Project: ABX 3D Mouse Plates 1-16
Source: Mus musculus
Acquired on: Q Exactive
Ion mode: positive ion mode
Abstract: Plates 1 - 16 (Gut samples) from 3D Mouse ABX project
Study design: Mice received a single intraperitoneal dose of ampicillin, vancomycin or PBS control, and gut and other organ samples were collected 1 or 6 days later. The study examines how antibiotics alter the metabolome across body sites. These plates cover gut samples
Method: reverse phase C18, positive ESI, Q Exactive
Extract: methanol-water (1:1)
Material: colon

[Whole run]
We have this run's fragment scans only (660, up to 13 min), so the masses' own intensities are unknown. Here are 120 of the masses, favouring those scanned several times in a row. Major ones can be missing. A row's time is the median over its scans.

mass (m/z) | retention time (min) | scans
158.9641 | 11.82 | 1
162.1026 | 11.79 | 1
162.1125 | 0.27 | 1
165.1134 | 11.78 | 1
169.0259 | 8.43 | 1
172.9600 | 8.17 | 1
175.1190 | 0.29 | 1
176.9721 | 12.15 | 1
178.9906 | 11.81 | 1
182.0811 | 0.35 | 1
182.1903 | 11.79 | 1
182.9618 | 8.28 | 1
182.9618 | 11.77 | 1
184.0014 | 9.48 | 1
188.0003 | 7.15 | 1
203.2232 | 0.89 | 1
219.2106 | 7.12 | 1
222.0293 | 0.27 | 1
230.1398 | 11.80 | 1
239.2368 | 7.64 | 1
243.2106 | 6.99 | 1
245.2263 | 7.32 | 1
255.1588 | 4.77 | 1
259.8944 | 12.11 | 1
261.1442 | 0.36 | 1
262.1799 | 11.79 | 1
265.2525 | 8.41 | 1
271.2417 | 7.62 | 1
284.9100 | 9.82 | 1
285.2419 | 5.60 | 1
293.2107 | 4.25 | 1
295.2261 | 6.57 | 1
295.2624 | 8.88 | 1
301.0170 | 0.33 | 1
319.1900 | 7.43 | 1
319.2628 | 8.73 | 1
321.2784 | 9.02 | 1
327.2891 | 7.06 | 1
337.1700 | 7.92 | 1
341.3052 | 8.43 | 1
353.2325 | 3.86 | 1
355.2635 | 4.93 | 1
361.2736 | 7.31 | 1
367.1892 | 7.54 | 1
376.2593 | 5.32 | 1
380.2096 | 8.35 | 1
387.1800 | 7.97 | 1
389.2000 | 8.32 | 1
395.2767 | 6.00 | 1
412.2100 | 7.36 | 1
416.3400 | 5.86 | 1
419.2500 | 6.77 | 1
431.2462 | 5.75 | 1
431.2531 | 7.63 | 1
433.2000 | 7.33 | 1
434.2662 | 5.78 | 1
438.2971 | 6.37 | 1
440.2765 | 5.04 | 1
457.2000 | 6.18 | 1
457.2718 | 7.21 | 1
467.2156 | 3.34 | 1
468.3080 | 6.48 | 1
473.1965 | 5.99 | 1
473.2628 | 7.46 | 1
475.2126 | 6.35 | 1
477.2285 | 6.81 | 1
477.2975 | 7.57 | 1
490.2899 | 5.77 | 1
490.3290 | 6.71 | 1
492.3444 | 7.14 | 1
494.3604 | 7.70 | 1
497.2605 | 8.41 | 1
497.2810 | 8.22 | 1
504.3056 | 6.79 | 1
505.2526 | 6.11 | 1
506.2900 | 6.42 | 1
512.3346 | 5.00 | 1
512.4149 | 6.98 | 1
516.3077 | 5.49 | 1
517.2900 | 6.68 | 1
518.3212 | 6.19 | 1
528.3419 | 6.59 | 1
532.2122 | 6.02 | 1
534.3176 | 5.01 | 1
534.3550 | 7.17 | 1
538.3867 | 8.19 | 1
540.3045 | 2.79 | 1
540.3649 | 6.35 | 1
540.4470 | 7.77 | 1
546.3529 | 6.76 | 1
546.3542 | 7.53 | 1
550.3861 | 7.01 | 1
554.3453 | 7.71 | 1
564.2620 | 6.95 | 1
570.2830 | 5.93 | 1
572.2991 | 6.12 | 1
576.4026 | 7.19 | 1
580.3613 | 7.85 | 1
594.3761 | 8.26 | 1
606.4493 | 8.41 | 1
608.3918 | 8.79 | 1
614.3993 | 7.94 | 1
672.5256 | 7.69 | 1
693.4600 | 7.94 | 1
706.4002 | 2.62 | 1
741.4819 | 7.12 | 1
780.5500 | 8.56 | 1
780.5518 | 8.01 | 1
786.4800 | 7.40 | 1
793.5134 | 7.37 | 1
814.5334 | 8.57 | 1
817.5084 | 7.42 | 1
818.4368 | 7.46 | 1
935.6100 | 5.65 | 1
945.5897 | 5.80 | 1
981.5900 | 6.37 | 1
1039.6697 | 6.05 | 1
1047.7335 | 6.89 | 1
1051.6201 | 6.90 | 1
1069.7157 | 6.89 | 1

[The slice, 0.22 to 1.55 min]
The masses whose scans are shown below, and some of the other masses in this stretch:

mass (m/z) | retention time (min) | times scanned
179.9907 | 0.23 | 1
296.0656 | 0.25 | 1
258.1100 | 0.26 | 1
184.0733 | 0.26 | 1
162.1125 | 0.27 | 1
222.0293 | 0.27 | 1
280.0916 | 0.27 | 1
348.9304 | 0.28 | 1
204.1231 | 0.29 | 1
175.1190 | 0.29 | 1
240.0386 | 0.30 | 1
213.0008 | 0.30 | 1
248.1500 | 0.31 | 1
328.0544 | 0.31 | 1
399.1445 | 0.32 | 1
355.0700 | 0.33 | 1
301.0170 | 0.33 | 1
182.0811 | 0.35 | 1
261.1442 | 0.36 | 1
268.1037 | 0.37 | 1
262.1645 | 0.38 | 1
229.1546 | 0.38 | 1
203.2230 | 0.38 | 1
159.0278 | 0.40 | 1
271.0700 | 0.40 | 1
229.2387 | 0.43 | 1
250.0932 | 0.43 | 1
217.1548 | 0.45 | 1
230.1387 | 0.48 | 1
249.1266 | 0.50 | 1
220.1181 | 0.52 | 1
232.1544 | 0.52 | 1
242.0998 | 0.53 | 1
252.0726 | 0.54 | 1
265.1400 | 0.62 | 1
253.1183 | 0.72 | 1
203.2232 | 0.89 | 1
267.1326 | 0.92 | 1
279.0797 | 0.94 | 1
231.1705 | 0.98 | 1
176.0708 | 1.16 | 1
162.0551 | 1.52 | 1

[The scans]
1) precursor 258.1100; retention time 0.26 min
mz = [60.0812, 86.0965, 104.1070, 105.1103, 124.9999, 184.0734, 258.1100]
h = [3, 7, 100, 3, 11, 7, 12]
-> Level 2: Glycero-3-phosphocholine | C8H21NO6P | [M]+ | C[N+](C)(C)CCOP(=O)(O)OCC(O)CO A positional isomer or stereoisomer could give the same spectrum. Class: Lipids and lipid-like molecules / Glycerophospholipids.
Fragment ions:
  258.1100 = C8H21NO6P+ precursor
  184.0734 = C5H15NO4P+ (C3H6O2 lost)
  124.9999 = C2H6O4P+ (C6H15NO2 lost)
  104.1070 = C5H14NO+ (C3H7O5P lost)
  86.0965 = C5H12N+ (C3H9O6P lost)
  60.0812 = C3H10N+ (C5H11O6P lost)

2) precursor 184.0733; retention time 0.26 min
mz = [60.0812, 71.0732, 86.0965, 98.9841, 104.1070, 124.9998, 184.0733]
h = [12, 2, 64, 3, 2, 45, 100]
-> Composition C5H15NO4P+; not identified further.
Fragment ions:
  184.0733 = C5H15NO4P+ precursor
  124.9998 = C2H6O4P+ (C3H9N lost)
  98.9841 = H4O4P+ (C5H11N lost)
  86.0965 = C5H12N+ (H3PO4 lost)
  60.0812 = C3H10N+ (C2H5O4P lost)
Ranked candidates for C5H14NO4P [M]+:
  48% Phosphocholine, C[N+](C)(C)CCOP(=O)([O-])O
  52% none of these

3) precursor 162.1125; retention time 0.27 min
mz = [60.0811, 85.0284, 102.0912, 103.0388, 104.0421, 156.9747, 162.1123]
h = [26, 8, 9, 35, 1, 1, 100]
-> Composition C7H16NO3+; not identified further.
Fragment ions:
  162.1123 = C7H16NO3+ precursor
  103.0388 = C4H7O3+ (C3H9N lost)
  102.0912 = C5H12NO+ (C2H4O2 lost)
  85.0284 = C4H5O2+
  60.0811 = C3H10N+ (C4H6O3 lost)

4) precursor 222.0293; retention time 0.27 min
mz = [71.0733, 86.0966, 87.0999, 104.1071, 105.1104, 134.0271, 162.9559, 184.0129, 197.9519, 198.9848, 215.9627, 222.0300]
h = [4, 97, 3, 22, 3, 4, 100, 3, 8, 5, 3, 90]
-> [M+K]+ of C5H14NO4P: Phosphocholine, C[N+](C)(C)CCOP(=O)([O-])O.
Fragment ions:
  222.0300 = C5H14KNO4P+ precursor
  162.9559 = C2H5KO4P+ (C3H9N lost)
  104.1071 = C5H14NO+ choline
  86.0966 = C5H12N+ (H2KO4P lost)
Ranked candidates for C5H14NO4P [M+K]+:
  91% Phosphocholine, C[N+](C)(C)CCOP(=O)([O-])O
  9% none of these

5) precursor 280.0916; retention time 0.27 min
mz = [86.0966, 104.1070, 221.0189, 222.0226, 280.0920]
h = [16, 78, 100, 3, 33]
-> [M+Na]+ of C8H20NO6P: Glycero-3-phosphocholine, C[N+](C)(C)CCOP(=O)([O-])OCC(O)CO. Class: Glycerophospholipids.
Fragment ions:
  280.0920 = C8H20NNaO6P+ precursor
  221.0189 = C5H11NaO6P+ (C3H9N lost)
  104.1070 = C5H14NO+ choline
  86.0966 = C5H12N+ (C3H8NaO6P lost)
Ranked candidates for C8H20NO6P [M+Na]+:
  98% Glycero-3-phosphocholine, C[N+](C)(C)CCOP(=O)([O-])OCC(O)CO
  2% none of these

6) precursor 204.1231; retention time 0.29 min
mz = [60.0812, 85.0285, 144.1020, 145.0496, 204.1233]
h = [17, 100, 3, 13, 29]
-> Composition C9H18NO4+; not identified further. Class: Carboxylic acids and derivatives.
Fragment ions:
  204.1233 = C9H18NO4+ precursor
  145.0496 = C6H9O4+ (C3H9N lost)
  85.0285 = C4H5O2+ (C5H13NO2 lost)
  60.0812 = C3H10N+ (C6H8O4 lost)

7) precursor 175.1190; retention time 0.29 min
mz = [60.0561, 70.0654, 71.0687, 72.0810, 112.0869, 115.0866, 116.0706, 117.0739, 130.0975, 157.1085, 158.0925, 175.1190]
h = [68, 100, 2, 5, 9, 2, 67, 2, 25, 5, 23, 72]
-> Level 2: Arginine | C6H14N4O2 | [M+H]+ | N=C(N)NCCCC(N)C(=O)O. Class: Organic acids and derivatives / Carboxylic acids and derivatives.
Fragment ions:
  175.1190 = C6H15N4O2+ precursor
  158.0925 = C6H12N3O2+ (NH3 lost)
  157.1085 = C6H13N4O+ (H2O lost)
  130.0975 = C5H12N3O+ (CH3NO lost)
  116.0706 = C5H10NO2+ (CH5N3 lost)
  115.0866 = C5H11N2O+ (CH4N2O lost)
  112.0869 = C5H10N3+ (CH5NO2 lost)
  72.0810 = C4H10N+ (C2H5N3O2 lost)
  70.0654 = C4H8N+ (C2H7N3O2 lost)

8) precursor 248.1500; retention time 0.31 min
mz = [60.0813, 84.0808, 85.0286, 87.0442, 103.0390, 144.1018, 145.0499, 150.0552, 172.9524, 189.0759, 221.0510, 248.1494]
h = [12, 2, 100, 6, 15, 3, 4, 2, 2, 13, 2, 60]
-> C11H21NO5, seen as [M+H]+: CAR 4:0;O. Only the carbons, unsaturation and extra oxygens of the chain are known. Class: acylcarnitine.
Fragment ions:
  248.1494 = C11H22NO5+ precursor
  189.0759 = C8H13O5+ (C3H9N lost)
  144.1018 = C7H14NO2+ (C4H8O3 lost)
  103.0390 = C4H7O3+ (C7H15NO2 lost)
  85.0286 = C4H5O2+ (C7H17NO3 lost)
  60.0813 = C3H10N+ (C8H12O5 lost)

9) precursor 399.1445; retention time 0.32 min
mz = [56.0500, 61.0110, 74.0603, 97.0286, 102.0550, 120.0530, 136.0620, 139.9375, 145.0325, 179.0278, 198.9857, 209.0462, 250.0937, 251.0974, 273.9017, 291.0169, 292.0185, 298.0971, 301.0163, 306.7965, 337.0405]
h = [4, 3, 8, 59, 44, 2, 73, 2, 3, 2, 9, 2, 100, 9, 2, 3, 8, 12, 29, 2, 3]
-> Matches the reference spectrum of S-adenosyl-L-methionine. Formula C15H22N6O5S, ion [M+H]+, structure C[S+](CCC(N)C(=O)[O-])CC1OC(n2cnc3c(N)ncnc32)C(O)C1O.
Fragment ions:
  298.0971 = C11H16N5O3S+ (C4H7NO2 lost)
  250.0937 = C10H12N5O3+ (C5H11NO2S lost)
  136.0620 = C5H6N5+ protonated adenine
  102.0550 = C4H8NO2+
  97.0286 = C5H5O2+

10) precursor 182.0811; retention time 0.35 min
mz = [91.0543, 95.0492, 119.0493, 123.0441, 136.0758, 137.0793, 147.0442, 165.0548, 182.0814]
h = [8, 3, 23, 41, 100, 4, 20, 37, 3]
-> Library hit: Tyrosine; C9H11NO3; [M+H]+; NC(Cc1ccc(O)cc1)C(=O)O. Compound class: Organic acids and derivatives > Carboxylic acids and derivatives.
Fragment ions:
  182.0814 = C9H12NO3+ precursor
  165.0548 = C9H9O3+ (NH3 lost)
  147.0442 = C9H7O2+ (H2O + NH3 lost)
  136.0758 = C8H10NO+ (CH2O2 lost)
  123.0441 = C7H7O2+ (C2H5NO lost)
  119.0493 = C8H7O+ (CH5NO2 lost)
  95.0492 = C6H7O+ (C3H5NO2 lost)
  91.0543 = C7H7+ (C2H5NO3 lost)

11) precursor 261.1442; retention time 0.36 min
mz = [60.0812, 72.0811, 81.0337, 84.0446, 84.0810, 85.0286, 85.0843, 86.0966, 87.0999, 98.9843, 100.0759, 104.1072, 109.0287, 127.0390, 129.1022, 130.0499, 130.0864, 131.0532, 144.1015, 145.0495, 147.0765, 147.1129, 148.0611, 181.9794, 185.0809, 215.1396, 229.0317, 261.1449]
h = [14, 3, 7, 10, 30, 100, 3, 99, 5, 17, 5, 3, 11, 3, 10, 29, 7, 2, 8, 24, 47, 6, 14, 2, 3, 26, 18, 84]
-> C11H21N2O5+; most likely C11H20N2O5 as [M+H]+. No structure assigned. Class: Carboxylic acids and derivatives.
Fragment ions:
  261.1449 = C11H21N2O5+ precursor
  215.1396 = C10H19N2O3+ (CH2O2 lost)
  148.0611 = C5H10NO4+ (C6H11NO lost)
  147.1129 = C6H15N2O2+ (C5H6O3 lost)
  147.0765 = C5H11N2O3+ (C6H10O2 lost)
  145.0495 = C6H9O4+ (C5H12N2O lost)
  144.1015 = C7H14NO2+ (C4H7NO3 lost)
  130.0864 = C6H12NO2+ (C5H9NO3 lost)
  130.0499 = C5H8NO3+ (C6H13NO2 lost)
  129.1022 = C6H13N2O+ (C5H8O4 lost)
  109.0287 = C6H5O2+
  100.0759 = C5H10NO+ (C6H11NO4 lost)
  86.0966 = C5H12N+ (C6H9NO5 lost)
  85.0286 = C4H5O2+ (C7H16N2O3 lost)
  84.0810 = C5H10N+ (C6H11NO5 lost)
  84.0446 = C4H6NO+ (C7H15NO4 lost)
  81.0337 = C5H5O+ (C6H16N2O4 lost)
  60.0812 = C3H10N+

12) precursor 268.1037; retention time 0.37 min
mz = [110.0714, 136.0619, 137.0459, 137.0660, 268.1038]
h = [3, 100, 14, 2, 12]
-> [M+H]+ of C10H13N5O4: Adenosine, Nc1ncnc2c1ncn2C1OC(CO)C(O)C1O. Class: Purine nucleosides.
Fragment ions:
  268.1038 = C10H14N5O4+ precursor
  137.0459 = C5H5N4O+ (C5H9NO3 lost)
  136.0619 = C5H6N5+ protonated adenine
Ranked candidates for C10H13N5O4 [M+H]+:
  92% Adenosine, Nc1ncnc2c1ncn2C1OC(CO)C(O)C1O
  8% none of these

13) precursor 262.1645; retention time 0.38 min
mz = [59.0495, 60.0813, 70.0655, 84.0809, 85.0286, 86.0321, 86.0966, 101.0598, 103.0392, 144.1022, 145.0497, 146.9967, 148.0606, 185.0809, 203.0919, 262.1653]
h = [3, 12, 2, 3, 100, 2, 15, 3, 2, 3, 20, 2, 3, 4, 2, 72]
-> Fragments are those of a acylcarnitine. Mass fits CAR 5:0;O, C12H23NO5, as [M+H]+. Only the carbons, unsaturation and extra oxygens of the chain are known.
Fragment ions:
  262.1653 = C12H24NO5+ precursor
  145.0497 = C6H9O4+ (C6H15NO lost)
  86.0966 = C5H12N+ (C7H12O5 lost)
  85.0286 = C4H5O2+ (C8H19NO3 lost)
  60.0813 = C3H10N+

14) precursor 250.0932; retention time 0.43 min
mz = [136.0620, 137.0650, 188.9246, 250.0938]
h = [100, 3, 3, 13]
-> Composition C10H12N5O3+; not identified further.
Fragment ions:
  250.0938 = C10H12N5O3+ precursor
  136.0620 = C5H6N5+ (C5H6O3 lost)

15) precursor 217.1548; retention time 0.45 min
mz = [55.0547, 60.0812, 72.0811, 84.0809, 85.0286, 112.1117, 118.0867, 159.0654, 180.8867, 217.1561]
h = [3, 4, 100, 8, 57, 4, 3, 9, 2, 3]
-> C10H21N2O3+; most likely C10H20N2O3 as [M+H]+. No structure assigned. Class: Carboxylic acids and derivatives.
Fragment ions:
  217.1561 = C10H21N2O3+ precursor
  85.0286 = C4H5O2+ (C6H16N2O lost)
  84.0809 = C5H10N+ (C5H11NO3 lost)
  72.0811 = C4H10N+ (C6H11NO3 lost)
  60.0812 = C3H10N+ (C7H11NO3 lost)
Ranked candidates for C10H20N2O3 [M+H]+:
  21% Valylvaline, CC(C)C(N)C(=O)NC(C(=O)O)C(C)C
  3% 2-(2-aminopentanoylamino)-3-methylbutanoic acid, CCCC(N)C(=O)NC(C(=O)O)C(C)C
  76% none of these

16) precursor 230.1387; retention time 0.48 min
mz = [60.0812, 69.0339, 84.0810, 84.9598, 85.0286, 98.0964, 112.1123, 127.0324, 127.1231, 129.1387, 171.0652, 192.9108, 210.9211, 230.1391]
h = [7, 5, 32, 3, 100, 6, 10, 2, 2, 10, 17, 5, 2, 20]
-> Level 3: CAR 4:1 | C11H19NO4 | [M+H]+. The chain is known only by its carbons and double bonds.
Fragment ions:
  230.1391 = C11H20NO4+ precursor
  171.0652 = C8H11O4+ (C3H9N lost)
  112.1123 = C7H14N+ (C4H6O4 lost)
  98.0964 = C6H12N+ (C5H8O4 lost)
  85.0286 = C4H5O2+ (C7H15NO2 lost)
  84.0810 = C5H10N+ (C6H10O4 lost)
  69.0339 = C4H5O+ (C7H15NO3 lost)
  60.0812 = C3H10N+ (C8H10O4 lost)

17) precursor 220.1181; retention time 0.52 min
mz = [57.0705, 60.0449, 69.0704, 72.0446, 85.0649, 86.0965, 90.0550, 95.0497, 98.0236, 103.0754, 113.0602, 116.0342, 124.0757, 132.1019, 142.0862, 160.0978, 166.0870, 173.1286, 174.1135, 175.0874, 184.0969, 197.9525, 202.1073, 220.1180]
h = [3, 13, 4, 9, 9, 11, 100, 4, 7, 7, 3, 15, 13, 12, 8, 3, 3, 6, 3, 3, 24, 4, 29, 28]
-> [M+H]+, C9H17NO5, CC(C)(CO)C(O)C(=O)NCCC(=O)O, pantothenic acid [level 2].
Fragment ions:
  220.1180 = C9H18NO5+ precursor
  202.1073 = C9H16NO4+ (H2O lost)
  184.0969 = C9H14NO3+ (2 H2O lost)
  174.1135 = C8H16NO3+ (CH2O2 lost)
  166.0870 = C9H12NO2+ (3 H2O lost)
  160.0978 = C7H14NO3+ (C2H4O2 lost)
  142.0862 = C7H12NO2+ (C2H6O3 lost)
  124.0757 = C7H10NO+
  116.0342 = C4H6NO3+ (C5H12O2 lost)
  113.0602 = C6H9O2+ (C3H9NO3 lost)
  103.0754 = C5H11O2+ (C4H7NO3 lost)
  98.0236 = C4H4NO2+
  95.0497 = C6H7O+
  90.0550 = C3H8NO2+ (C6H10O3 lost)
  86.0965 = C5H12N+ (C4H6O5 lost)
  85.0649 = C5H9O+ (C4H9NO4 lost)
  72.0446 = C3H6NO+ (C6H12O4 lost)
  69.0704 = C5H9+ (C4H9NO5 lost)
  57.0705 = C4H9+ (C5H9NO5 lost)

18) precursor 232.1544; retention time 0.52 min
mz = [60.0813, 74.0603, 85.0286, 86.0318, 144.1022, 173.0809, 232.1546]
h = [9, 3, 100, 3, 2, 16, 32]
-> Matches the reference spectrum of CAR 4:0: C11H21NO4, ion [M+H]+. The spectrum gives chain length, not branching or attachment site. (acylcarnitine).
Fragment ions:
  232.1546 = C11H22NO4+ precursor
  173.0809 = C8H13O4+ (C3H9N lost)
  144.1022 = C7H14NO2+ (C4H8O2 lost)
  85.0286 = C4H5O2+ (C7H17NO2 lost)
  60.0813 = C3H10N+ (C8H12O4 lost)

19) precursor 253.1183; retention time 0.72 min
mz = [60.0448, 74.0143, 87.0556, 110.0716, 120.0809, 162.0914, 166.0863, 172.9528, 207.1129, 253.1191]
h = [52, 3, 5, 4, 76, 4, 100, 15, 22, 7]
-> [M+H]+ of C12H16N2O4. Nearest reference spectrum Ser-phe, NC(CO)C(=O)NC(Cc1ccccc1)C(=O)O; the fit is partial, so an isomer is as likely.
Fragment ions:
  253.1191 = C12H17N2O4+ precursor
  207.1129 = C11H15N2O2+ (CH2O2 lost)
  166.0863 = C9H12NO2+ (C3H5NO2 lost)
  162.0914 = C10H12NO+ (C2H5NO3 lost)
  120.0809 = C8H10N+ (C4H7NO4 lost)
  87.0556 = C3H7N2O+ (C9H10O3 lost)
  60.0448 = C2H6NO+ (C10H11NO3 lost)

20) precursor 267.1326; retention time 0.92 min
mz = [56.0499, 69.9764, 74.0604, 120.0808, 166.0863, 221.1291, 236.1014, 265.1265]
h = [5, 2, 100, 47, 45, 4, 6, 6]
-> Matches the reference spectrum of H-Thr-Phe-OH. Formula C13H18N2O4, ion [M+H]+, structure c1(CC(NC(=O)C(N)C(C)O)C(=O)O)ccccc1. Stereochemistry is not determined. Class: Carboxylic acids and derivatives.
Fragment ions:
  221.1291 = C12H17N2O2+ (CH2O2 lost)
  166.0863 = C9H12NO2+ (C4H7NO2 lost)
  120.0808 = C8H10N+ phenylalanine immonium
  74.0604 = C3H8NO+ (C10H11NO3 lost)
  56.0499 = C3H6N+

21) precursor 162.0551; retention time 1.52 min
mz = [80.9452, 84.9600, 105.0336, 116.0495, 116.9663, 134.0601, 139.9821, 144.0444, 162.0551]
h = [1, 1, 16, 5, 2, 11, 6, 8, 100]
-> C9H8NO2+; most likely C9H7NO2 as [M+H]+. No structure assigned.
Fragment ions:
  162.0551 = C9H8NO2+ precursor
  144.0444 = C9H6NO+ (H2O lost)
  134.0601 = C8H8NO+ (CO lost)
  116.0495 = C8H6N+ (CH2O2 lost)
  105.0336 = C7H5O+ (C2H3NO lost)

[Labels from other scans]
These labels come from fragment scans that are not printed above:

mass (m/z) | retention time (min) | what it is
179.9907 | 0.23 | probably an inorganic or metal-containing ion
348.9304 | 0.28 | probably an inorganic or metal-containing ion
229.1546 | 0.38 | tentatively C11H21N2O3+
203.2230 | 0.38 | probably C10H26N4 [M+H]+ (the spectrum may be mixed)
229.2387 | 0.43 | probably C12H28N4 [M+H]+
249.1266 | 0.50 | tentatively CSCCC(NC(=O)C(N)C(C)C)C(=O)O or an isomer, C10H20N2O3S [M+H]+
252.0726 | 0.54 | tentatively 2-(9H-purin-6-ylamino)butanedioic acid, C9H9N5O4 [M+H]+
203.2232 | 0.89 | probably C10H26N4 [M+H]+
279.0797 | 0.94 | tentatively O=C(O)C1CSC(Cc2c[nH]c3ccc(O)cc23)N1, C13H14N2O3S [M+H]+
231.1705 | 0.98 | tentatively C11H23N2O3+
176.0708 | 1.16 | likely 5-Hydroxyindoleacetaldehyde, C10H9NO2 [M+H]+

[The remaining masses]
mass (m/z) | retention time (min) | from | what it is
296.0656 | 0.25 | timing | probably [M+K]+ of the molecule that gives 280.0916 (Glycero-3-phosphocholine)
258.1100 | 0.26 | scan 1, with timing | putatively Glycero-3-phosphocholine, C8H21NO6P [M]+, though it may just be [M+H]+ of the molecule that gives 280.0916 (Glycero-3-phosphocholine)
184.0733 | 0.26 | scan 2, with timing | probably [M+H]+ of the molecule that gives 222.0293 (Phosphocholine)
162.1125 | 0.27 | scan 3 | C7H16NO3+
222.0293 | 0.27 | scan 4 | Phosphocholine, C5H14NO4P [M+K]+
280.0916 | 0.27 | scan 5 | Glycero-3-phosphocholine, C8H20NO6P [M+Na]+
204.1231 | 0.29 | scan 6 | C9H18NO4+
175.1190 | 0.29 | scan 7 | putatively Arginine, C6H14N4O2 [M+H]+
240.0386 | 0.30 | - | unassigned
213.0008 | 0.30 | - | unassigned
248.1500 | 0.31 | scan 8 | putatively CAR 4:0;O, C11H21NO5 [M+H]+
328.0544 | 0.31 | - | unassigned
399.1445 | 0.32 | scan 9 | putatively S-adenosyl-L-methionine, C15H22N6O5S [M+H]+
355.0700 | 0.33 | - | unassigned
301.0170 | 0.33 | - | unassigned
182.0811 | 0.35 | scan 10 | putatively Tyrosine, C9H11NO3 [M+H]+
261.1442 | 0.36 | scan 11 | probably C11H20N2O5 [M+H]+
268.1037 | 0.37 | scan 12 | Adenosine, C10H13N5O4 [M+H]+
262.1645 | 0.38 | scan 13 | CAR 5:0;O, C12H23NO5 [M+H]+
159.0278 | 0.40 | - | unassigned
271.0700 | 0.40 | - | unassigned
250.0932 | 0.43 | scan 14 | C10H12N5O3+
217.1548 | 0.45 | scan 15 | probably C10H20N2O3 [M+H]+
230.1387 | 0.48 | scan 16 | CAR 4:1, C11H19NO4 [M+H]+
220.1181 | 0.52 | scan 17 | putatively pantothenic acid, C9H17NO5 [M+H]+
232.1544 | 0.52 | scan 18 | putatively CAR 4:0, C11H21NO4 [M+H]+
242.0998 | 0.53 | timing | probably [M+Na]+ of the molecule that gives 220.1181 (putatively pantothenic acid)
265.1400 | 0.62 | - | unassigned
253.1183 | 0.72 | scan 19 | tentatively Ser-phe or an isomer, C12H16N2O4 [M+H]+
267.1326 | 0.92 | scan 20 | putatively H-Thr-Phe-OH, C13H18N2O4 [M+H]+
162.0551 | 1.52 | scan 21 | probably C9H7NO2 [M+H]+

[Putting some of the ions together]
- At 0.27 min, 2 masses probably come from one molecule, Phosphocholine (C5H14NO4P): 222.0293 [M+K]+ and 184.0733 [M+H]+.
- At 0.27 min, 2 masses probably come from one molecule, Glycero-3-phosphocholine (C8H20NO6P): 280.0916 [M+Na]+ and 296.0656 [M+K]+.
- At 0.52 min, 2 masses probably come from one molecule, putatively pantothenic acid (C9H17NO5): 220.1181 [M+H]+ and 242.0998 [M+Na]+.